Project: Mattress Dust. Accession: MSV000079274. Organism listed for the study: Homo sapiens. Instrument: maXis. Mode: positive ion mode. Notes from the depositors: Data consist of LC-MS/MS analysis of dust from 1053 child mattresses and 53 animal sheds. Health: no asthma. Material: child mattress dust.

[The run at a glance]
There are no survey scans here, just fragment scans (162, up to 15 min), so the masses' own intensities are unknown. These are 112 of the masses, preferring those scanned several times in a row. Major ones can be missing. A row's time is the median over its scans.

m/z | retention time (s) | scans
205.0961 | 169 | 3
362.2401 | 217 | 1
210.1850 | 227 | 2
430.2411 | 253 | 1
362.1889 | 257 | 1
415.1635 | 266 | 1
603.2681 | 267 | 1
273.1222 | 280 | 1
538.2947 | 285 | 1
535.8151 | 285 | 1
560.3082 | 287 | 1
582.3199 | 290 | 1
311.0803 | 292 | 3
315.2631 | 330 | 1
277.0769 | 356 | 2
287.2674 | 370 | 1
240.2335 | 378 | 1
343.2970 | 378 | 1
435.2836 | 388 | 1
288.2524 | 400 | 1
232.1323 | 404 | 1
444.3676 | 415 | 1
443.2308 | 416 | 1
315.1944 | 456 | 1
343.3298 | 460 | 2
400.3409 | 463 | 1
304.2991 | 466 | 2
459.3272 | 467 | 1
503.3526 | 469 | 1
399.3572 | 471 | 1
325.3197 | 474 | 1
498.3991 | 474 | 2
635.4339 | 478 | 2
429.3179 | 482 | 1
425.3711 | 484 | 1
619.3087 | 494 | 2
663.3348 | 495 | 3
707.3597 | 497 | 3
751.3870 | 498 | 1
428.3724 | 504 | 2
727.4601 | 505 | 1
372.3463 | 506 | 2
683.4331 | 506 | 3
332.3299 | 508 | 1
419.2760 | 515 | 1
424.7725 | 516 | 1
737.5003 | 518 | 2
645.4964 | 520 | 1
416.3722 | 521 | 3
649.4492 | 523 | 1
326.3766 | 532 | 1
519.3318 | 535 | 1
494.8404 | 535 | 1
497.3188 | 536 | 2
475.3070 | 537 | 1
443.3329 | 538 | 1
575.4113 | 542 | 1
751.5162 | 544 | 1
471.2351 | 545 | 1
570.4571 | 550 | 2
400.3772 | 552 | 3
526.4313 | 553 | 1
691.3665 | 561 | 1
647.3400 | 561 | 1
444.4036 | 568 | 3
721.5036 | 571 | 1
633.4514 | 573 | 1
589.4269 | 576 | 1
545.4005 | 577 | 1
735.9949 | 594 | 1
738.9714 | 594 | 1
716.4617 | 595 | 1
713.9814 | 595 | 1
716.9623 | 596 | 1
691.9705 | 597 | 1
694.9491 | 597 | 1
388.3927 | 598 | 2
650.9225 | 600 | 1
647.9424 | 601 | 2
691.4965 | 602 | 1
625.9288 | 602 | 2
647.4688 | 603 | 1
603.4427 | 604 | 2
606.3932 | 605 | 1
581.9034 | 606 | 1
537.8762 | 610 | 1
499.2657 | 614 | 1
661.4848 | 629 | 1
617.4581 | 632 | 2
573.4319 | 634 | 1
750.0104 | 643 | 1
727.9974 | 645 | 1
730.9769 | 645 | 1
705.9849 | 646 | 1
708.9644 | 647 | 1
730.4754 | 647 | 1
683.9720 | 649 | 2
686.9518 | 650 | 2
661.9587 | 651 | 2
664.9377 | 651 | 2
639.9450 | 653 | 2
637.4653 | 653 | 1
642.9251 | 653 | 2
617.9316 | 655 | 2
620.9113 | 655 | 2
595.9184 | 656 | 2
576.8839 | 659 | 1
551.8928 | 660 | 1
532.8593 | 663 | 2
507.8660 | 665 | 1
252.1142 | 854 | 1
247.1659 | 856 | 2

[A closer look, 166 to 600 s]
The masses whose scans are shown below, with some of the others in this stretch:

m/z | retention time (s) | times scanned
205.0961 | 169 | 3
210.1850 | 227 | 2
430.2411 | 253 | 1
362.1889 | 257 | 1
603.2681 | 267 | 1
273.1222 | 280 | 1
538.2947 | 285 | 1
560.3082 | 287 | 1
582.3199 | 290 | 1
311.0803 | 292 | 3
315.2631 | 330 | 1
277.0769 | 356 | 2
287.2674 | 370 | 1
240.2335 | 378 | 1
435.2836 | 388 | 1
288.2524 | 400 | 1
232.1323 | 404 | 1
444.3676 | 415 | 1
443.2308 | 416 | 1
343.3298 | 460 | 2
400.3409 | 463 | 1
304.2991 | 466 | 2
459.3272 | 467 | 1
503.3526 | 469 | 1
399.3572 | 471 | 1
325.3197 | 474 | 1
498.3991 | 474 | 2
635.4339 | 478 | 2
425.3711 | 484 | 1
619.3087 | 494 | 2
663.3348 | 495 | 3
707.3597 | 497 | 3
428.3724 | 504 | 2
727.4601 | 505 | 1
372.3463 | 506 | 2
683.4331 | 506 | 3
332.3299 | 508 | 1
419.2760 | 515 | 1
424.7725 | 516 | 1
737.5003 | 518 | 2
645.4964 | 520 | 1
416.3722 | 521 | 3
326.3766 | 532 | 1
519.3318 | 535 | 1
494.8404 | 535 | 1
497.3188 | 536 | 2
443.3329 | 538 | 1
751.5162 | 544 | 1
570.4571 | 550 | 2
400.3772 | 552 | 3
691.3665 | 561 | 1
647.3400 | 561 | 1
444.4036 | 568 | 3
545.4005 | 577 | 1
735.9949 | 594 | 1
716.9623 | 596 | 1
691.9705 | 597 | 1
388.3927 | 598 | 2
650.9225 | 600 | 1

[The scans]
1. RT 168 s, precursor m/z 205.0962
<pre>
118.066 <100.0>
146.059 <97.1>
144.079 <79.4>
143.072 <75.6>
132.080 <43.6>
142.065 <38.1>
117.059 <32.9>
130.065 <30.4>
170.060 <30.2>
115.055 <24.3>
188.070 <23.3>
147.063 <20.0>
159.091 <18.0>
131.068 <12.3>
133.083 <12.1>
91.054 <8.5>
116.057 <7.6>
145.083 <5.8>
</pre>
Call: Fragment formulas: 146.059 C9H8NO+, 144.079 C10H10N+, 118.066 C8H8N+. Putatively Tryptophan (C11H12N2O2, [M+H]+): NC(Cc1c[nH]c2ccccc12)C(=O)O

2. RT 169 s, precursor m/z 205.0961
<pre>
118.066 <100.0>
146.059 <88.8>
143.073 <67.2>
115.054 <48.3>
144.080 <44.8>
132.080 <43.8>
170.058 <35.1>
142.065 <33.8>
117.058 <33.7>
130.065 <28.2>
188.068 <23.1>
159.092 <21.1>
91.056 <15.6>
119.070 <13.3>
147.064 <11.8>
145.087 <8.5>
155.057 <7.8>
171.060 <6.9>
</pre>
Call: Fragment formulas: 146.059 C9H8NO+, 118.066 C8H8N+. C11H12N2O2, seen as [M+H]+. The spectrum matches Tryptophan, NC(Cc1c[nH]c2ccccc12)C(=O)O (MSI level 2).

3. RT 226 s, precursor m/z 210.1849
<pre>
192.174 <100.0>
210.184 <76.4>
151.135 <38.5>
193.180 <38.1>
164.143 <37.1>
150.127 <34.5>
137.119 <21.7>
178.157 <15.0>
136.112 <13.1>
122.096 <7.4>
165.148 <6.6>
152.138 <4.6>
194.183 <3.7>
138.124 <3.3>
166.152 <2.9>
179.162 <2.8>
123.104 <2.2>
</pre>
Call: Precursor loses H2O to 192.174, CH4O to 178.157, C2H6O to 164.143. Assigned product ions: 192.174 C13H22N+, 164.143 C11H18N+. [M+H]+ of C13H23NO; best candidate, uncertain: Coccinelline, CC1CC2CCCC3CCCC(C1)[N+]32[O-].
Structure candidates for C13H23NO [M+H]+, most likely first:
- Coccinelline, CC1CC2CCCC3CCCC(C1)[N+]32[O-], p=53%
- something else, p=47%

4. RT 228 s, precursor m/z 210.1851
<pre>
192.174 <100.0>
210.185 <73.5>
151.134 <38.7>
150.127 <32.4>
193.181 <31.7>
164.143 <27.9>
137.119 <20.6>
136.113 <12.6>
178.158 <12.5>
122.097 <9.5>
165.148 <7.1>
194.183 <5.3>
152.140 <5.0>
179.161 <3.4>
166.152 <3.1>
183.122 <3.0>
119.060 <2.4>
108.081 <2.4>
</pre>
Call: Composition C13H24NO+; not identified further.

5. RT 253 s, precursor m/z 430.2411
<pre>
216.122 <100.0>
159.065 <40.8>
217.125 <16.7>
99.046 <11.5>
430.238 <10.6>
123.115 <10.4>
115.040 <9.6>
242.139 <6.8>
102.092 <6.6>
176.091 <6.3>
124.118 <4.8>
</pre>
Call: Assigned ions: 216.122 C10H18NO4+, 159.065 C7H11O4+, 123.115 C9H15+. [M+H]+ of C21H35NO8, probably COC(=O)CCC(=O)OCCN1C(C)(C)CC(OC(=O)CCC(=O)OC)CC1(C)C. Class: Carboxylic acids and derivatives.
Structure candidates for C21H35NO8 [M+H]+, most likely first:
- COC(=O)CCC(=O)OCCN1C(C)(C)CC(OC(=O)CCC(=O)OC)CC1(C)C, p=78%
- something else, p=22%

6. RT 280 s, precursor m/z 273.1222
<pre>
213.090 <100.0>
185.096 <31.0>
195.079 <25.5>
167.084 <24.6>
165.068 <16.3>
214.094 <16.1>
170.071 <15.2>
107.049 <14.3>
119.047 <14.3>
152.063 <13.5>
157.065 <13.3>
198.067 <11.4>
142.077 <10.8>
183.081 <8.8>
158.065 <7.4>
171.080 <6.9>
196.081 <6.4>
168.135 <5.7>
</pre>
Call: Fragments: 213.090 C14H13O2+, 185.096 C13H13O+. Ion formula probably C15H17N2O3+.

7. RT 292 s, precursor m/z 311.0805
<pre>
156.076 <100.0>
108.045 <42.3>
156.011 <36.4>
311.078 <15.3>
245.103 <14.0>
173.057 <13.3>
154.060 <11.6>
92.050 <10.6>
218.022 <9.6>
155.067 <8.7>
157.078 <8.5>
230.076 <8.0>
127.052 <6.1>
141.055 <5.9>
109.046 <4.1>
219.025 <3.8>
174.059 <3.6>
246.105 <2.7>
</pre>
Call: Fragment formulas: 245.103 C12H13N4O2+, 156.076 C6H10N3O2+, 156.011 C6H6NO2S+, 108.045 C6H6NO+. [M+H]+ of C12H14N4O4S, probably Sulfadimethoxine, COc1cc(NS(=O)(=O)c2ccc(N)cc2)nc(OC)n1.
Structure candidates for C12H14N4O4S [M+H]+, most likely first:
- Sulfadimethoxine, COc1cc(NS(=O)(=O)c2ccc(N)cc2)nc(OC)n1, p=78%
- sulphamoprine, COc1cc(OC)nc(NS(=O)(=O)c2ccc(N)cc2)n1, p=9%
- Sulfadoxine, COc1ncnc(NS(=O)(=O)c2ccc(N)cc2)c1OC, p=5%
- something else, p=8%

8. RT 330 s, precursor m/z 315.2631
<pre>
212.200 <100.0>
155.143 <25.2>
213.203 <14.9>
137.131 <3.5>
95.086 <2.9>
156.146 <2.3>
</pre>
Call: Fragments: 212.200 C13H26NO+, 155.143 C10H19O+. [M+H]+ of C17H34N2O3; best candidate, uncertain: 2-[3-(decanoylamino)propyl-dimethylazaniumyl]acetate, CCCCCCCCCC(=O)NCCC[N+](C)(C)CC(=O)[O-].
Structure candidates for C17H34N2O3 [M+H]+, most likely first:
- 2-[3-(decanoylamino)propyl-dimethylazaniumyl]acetate, CCCCCCCCCC(=O)NCCC[N+](C)(C)CC(=O)[O-], p=53%
- something else, p=47%

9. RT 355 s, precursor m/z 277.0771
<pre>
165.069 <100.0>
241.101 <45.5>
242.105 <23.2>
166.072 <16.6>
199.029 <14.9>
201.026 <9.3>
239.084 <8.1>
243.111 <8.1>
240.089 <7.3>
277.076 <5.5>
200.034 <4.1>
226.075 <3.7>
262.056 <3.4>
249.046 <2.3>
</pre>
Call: Precursor loses HCl to 241.101, C6H6 to 199.029. Peaks explained: 241.101 C19H13+, 199.029 C13H8Cl+, 165.069 C13H9+. [M+H-H2O]+ of C19H15ClO, probably (2-Chlorophenyl)diphenylmethanol, OC(c1ccccc1)(c1ccccc1)c1ccccc1Cl.
Structure candidates for C19H15ClO [M+H-H2O]+, most likely first:
- (2-Chlorophenyl)diphenylmethanol, OC(c1ccccc1)(c1ccccc1)c1ccccc1Cl, p=76%
- something else, p=24%

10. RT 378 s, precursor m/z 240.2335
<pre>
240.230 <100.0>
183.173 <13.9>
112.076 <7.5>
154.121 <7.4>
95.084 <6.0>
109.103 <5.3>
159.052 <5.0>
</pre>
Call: Assigned ions: 183.173 C12H23O+, 154.121 C9H16NO+, 112.076 C6H10NO+, 95.084 C7H11+. Ion formula probably C15H30NO+. May be an in-source fragment.

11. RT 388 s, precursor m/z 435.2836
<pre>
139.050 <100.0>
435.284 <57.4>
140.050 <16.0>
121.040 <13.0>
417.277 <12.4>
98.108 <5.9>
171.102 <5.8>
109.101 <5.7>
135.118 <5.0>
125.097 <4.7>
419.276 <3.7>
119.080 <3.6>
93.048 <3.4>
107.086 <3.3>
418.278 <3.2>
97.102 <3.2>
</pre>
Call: Peaks explained: 417.277 C24H37N2O4+, 140.050 C10H6N+, 139.050 C6H7N2O2+, 121.040 C6H5N2O+. Ion C24H39N2O5+, likely [M+H]+ of C24H38N2O5; structure open.
Structure candidates for C24H38N2O5 [M+H]+, most likely first:
- O=C(O)CCCCCCCCCCCCCCCCC(=O)Nc1ncccc1C(=O)O (in silico), p=11%
- something else, p=89%

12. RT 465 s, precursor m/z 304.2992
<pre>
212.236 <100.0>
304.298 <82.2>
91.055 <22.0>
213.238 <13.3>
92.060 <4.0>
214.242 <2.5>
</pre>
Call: Fragments: 212.236 C14H30N+, 91.055 C7H7+. Benzododecinium, CCCCCCCCCCCC[N+](C)(C)Cc1ccccc1 or a close isomer (C21H38N, [M]+).

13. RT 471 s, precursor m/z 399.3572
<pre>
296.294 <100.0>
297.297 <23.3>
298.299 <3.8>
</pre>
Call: Likely pendecamaine, CCCCCCCCCCCCCCCC(=O)NCCC[N+](C)(C)CC(=O)[O-] or a close isomer (C23H46N2O3, [M+H]+).

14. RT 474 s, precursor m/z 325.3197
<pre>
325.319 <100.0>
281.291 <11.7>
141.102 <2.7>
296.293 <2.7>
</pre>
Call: Peaks explained: 296.293 C19H38NO+, 141.102 C7H13N2O+. Ion formula probably C20H41N2O+.

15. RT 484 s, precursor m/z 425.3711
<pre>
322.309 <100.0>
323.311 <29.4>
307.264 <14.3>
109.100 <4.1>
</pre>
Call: Peaks explained: 322.309 C21H40NO+, 307.264 C20H35O2+, 109.100 C8H13+. Likely CCCCCCCCC=CCCCCCCCC(=O)NCCC[N+](C)(C)CC(=O)O or a close isomer (C25H48N2O3, [M+H]+).

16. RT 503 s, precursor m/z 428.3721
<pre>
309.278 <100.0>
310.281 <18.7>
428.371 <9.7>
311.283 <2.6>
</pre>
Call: Tentatively CCCCCCCCC=CCCCCCCCC(=O)OCC[N+](C)(CCO)CCO or a related isomer (C25H50NO4, [M]+).

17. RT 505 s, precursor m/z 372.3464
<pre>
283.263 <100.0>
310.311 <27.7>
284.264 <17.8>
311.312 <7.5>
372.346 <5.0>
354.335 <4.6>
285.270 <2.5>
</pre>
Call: Ion C22H46NO3+, likely [M+H]+ of C22H45NO3; structure open.
Structure candidates for C22H46NO3 [M]+, most likely first:
- 2-hexadecanoyloxyethyl-(2-hydroxyethyl)-dimethylazanium, CCCCCCCCCCCCCCCC(=O)OCC[N+](C)(C)CCO, p=11%
- something else, p=89%

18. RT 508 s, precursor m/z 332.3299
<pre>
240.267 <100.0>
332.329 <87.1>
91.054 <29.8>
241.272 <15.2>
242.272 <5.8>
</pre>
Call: Tentatively dodecyl-[(4-ethylphenyl)methyl]-dimethylazanium, CCCCCCCCCCCC[N+](C)(C)Cc1ccc(CC)cc1 or a related isomer (C23H42N, [M]+). A better scan would help confirm this.

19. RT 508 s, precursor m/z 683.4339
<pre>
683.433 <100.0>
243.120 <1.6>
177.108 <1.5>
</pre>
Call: [M+H]+ of C37H62O11, probably Dereplicator Identification - 26-deoxylaidlomycin, CCC(=O)OC(C(C)C(=O)O)C(C)C1OC2(CCC(C)(C3CCC(C)(C4OC(C5OC(C)(O)C(C)CC5C)CC4C)O3)O2)CC(O)C1C. A better scan would help confirm this.
Structure candidates for C37H62O11 [M+H]+, most likely first:
- Dereplicator Identification - 26-deoxylaidlomycin, CCC(=O)OC(C(C)C(=O)O)C(C)C1OC2(CCC(C)(C3CCC(C)(C4OC(C5OC(C)(O)C(C)CC5C)CC4C)O3)O2)CC(O)C1C, p=75%
- something else, p=25%

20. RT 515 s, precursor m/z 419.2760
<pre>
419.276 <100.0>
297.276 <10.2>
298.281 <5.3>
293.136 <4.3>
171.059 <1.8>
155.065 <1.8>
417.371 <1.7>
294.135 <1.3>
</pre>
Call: Ion formula probably C23H40NaO5+. Another ion of the same compound would help confirm this.

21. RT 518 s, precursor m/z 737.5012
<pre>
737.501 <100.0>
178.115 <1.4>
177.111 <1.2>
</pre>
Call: Ion formula probably C36H74NaO13+. A better scan would help confirm this.

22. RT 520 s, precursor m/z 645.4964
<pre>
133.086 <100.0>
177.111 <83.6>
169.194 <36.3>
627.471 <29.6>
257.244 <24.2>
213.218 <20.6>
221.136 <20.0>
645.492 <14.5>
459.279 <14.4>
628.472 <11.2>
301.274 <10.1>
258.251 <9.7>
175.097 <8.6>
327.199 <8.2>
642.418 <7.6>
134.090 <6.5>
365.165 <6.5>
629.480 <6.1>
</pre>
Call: Low-mass fragments fit 169.194 C12H25+. Candidate ion formulas, none certain: C34H69N4O5S+, score 0.14.

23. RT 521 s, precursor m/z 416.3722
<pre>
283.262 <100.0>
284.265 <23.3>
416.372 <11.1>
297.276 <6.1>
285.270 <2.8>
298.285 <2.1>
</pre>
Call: Fragments: 297.276 C19H37O2+, 283.262 C18H35O2+. Ion formula probably C24H50NO4+.

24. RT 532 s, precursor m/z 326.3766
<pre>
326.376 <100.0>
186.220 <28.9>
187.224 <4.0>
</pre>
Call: Didecyl-dimethylammonium, CCCCCCCCCC[N+](C)(C)CCCCCCCCCC or a close isomer (C22H48N, [M]+).

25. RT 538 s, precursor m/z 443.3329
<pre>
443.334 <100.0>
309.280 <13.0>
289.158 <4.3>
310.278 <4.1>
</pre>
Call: Ion C23H48NaO6+, likely [M+Na]+ of C23H48O6; structure open. Class: Organooxygen compounds. Another ion of the same compound would help confirm this.

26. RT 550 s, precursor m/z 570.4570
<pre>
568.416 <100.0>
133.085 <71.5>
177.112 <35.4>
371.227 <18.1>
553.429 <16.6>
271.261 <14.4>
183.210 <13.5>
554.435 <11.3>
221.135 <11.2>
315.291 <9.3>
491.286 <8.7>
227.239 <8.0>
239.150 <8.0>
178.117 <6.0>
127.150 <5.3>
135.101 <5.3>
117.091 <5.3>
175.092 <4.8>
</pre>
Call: Precursor loses NH3 to 553.429. Peaks explained: 553.429 C29H61O9+, 371.227 C16H35O9+, 133.085 C6H13O3+. Ion C29H64NO9+, likely [M+NH4]+ of C29H60O9; structure open.
Structure candidates for C29H60O9 [M+NH4]+, most likely first:
- CCCCCCCCCCCCCOCCOCCOCCOCCOCCOCCOCCOCCO, p=19%
- CC(C)CCCCCCCCCCOCCOCCOCCOCCOCCOCCOCCOCCO, p=5%
- something else, p=76%

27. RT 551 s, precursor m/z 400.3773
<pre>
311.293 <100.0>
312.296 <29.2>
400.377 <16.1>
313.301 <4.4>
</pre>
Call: Tentatively 2-hydroxyethyl-dimethyl-(2-octadecanoyloxyethyl)azanium, CCCCCCCCCCCCCCCCCC(=O)OCC[N+](C)(C)CCO or a related isomer (C24H50NO3, [M]+).

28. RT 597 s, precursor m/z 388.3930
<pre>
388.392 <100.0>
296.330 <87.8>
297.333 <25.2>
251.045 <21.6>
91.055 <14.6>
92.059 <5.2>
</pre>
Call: Fragments: 296.330 C20H42N+, 91.055 C7H7+. N-Benzyldimethylstearyl ammonium, CCCCCCCCCCCCCCCCCC[N+](C)(C)Cc1ccccc1 or a close isomer (C27H50N, [M]+). Class: Benzene and substituted derivatives.

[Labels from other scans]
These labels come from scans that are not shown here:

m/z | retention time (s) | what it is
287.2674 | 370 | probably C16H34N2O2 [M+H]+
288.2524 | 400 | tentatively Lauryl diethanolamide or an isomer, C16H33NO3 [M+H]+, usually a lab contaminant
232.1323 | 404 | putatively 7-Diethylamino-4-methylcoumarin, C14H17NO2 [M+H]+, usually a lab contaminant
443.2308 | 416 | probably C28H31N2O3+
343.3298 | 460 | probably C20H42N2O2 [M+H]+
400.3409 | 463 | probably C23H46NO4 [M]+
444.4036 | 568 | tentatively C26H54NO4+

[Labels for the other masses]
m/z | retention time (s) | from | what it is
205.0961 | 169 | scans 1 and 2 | putatively Tryptophan, C11H12N2O2 [M+H]+
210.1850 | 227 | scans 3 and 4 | tentatively Coccinelline, C13H23NO [M+H]+
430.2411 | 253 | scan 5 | likely COC(=O)CCC(=O)OCCN1C(C)(C)CC(OC(=O)CCC(=O)OC)CC1(C)C, C21H35NO8 [M+H]+, usually a lab contaminant
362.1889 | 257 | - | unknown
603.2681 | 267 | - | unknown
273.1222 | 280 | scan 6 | tentatively C15H17N2O3+
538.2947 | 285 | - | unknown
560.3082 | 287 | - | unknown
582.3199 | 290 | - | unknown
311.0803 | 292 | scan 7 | likely Sulfadimethoxine, C12H14N4O4S [M+H]+, often an added standard
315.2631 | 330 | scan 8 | tentatively 2-[3-(decanoylamino)propyl-dimethylazaniumyl]acetate, C17H34N2O3 [M+H]+, usually a lab contaminant
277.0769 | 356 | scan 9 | likely (2-Chlorophenyl)diphenylmethanol, C19H15ClO [M+H-H2O]+
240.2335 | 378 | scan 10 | tentatively C15H30NO+
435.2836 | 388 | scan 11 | probably C24H38N2O5 [M+H]+
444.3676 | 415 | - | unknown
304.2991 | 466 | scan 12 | Benzododecinium or an isomer, C21H38N [M]+, usually a lab contaminant
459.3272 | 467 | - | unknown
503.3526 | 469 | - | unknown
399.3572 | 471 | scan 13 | likely pendecamaine or an isomer, C23H46N2O3 [M+H]+, usually a lab contaminant
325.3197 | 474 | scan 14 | tentatively C20H41N2O+
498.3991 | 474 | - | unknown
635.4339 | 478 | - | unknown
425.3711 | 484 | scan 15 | likely CCCCCCCCC=CCCCCCCCC(=O)NCCC[N+](C)(C)CC(=O)O or an isomer, C25H48N2O3 [M+H]+, usually a lab contaminant
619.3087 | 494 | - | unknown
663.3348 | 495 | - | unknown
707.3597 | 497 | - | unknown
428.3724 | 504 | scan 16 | tentatively CCCCCCCCC=CCCCCCCCC(=O)OCC[N+](C)(CCO)CCO or an isomer, C25H50NO4 [M]+, usually a lab contaminant
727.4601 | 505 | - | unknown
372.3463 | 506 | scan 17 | probably C22H45NO3 [M+H]+
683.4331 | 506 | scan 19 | likely Dereplicator Identification - 26-deoxylaidlomycin, C37H62O11 [M+H]+
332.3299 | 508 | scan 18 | tentatively dodecyl-[(4-ethylphenyl)methyl]-dimethylazanium or an isomer, C23H42N [M]+, usually a lab contaminant
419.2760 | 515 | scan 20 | tentatively C23H40NaO5+
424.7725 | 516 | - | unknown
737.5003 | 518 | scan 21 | tentatively C36H74NaO13+
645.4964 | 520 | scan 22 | unknown
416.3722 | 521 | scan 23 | tentatively C24H50NO4+
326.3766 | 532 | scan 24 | Didecyl-dimethylammonium or an isomer, C22H48N [M]+, usually a lab contaminant
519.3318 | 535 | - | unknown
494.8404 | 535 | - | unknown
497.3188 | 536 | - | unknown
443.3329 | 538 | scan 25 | probably C23H48O6 [M+Na]+
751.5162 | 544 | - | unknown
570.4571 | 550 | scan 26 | probably C29H60O9 [M+NH4]+
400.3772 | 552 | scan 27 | tentatively 2-hydroxyethyl-dimethyl-(2-octadecanoyloxyethyl)azanium or an isomer, C24H50NO3 [M]+, usually a lab contaminant
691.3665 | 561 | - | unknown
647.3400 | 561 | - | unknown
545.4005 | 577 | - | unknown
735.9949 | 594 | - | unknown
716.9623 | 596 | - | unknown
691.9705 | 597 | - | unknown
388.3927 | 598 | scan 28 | N-Benzyldimethylstearyl ammonium or an isomer, C27H50N [M]+, usually a lab contaminant
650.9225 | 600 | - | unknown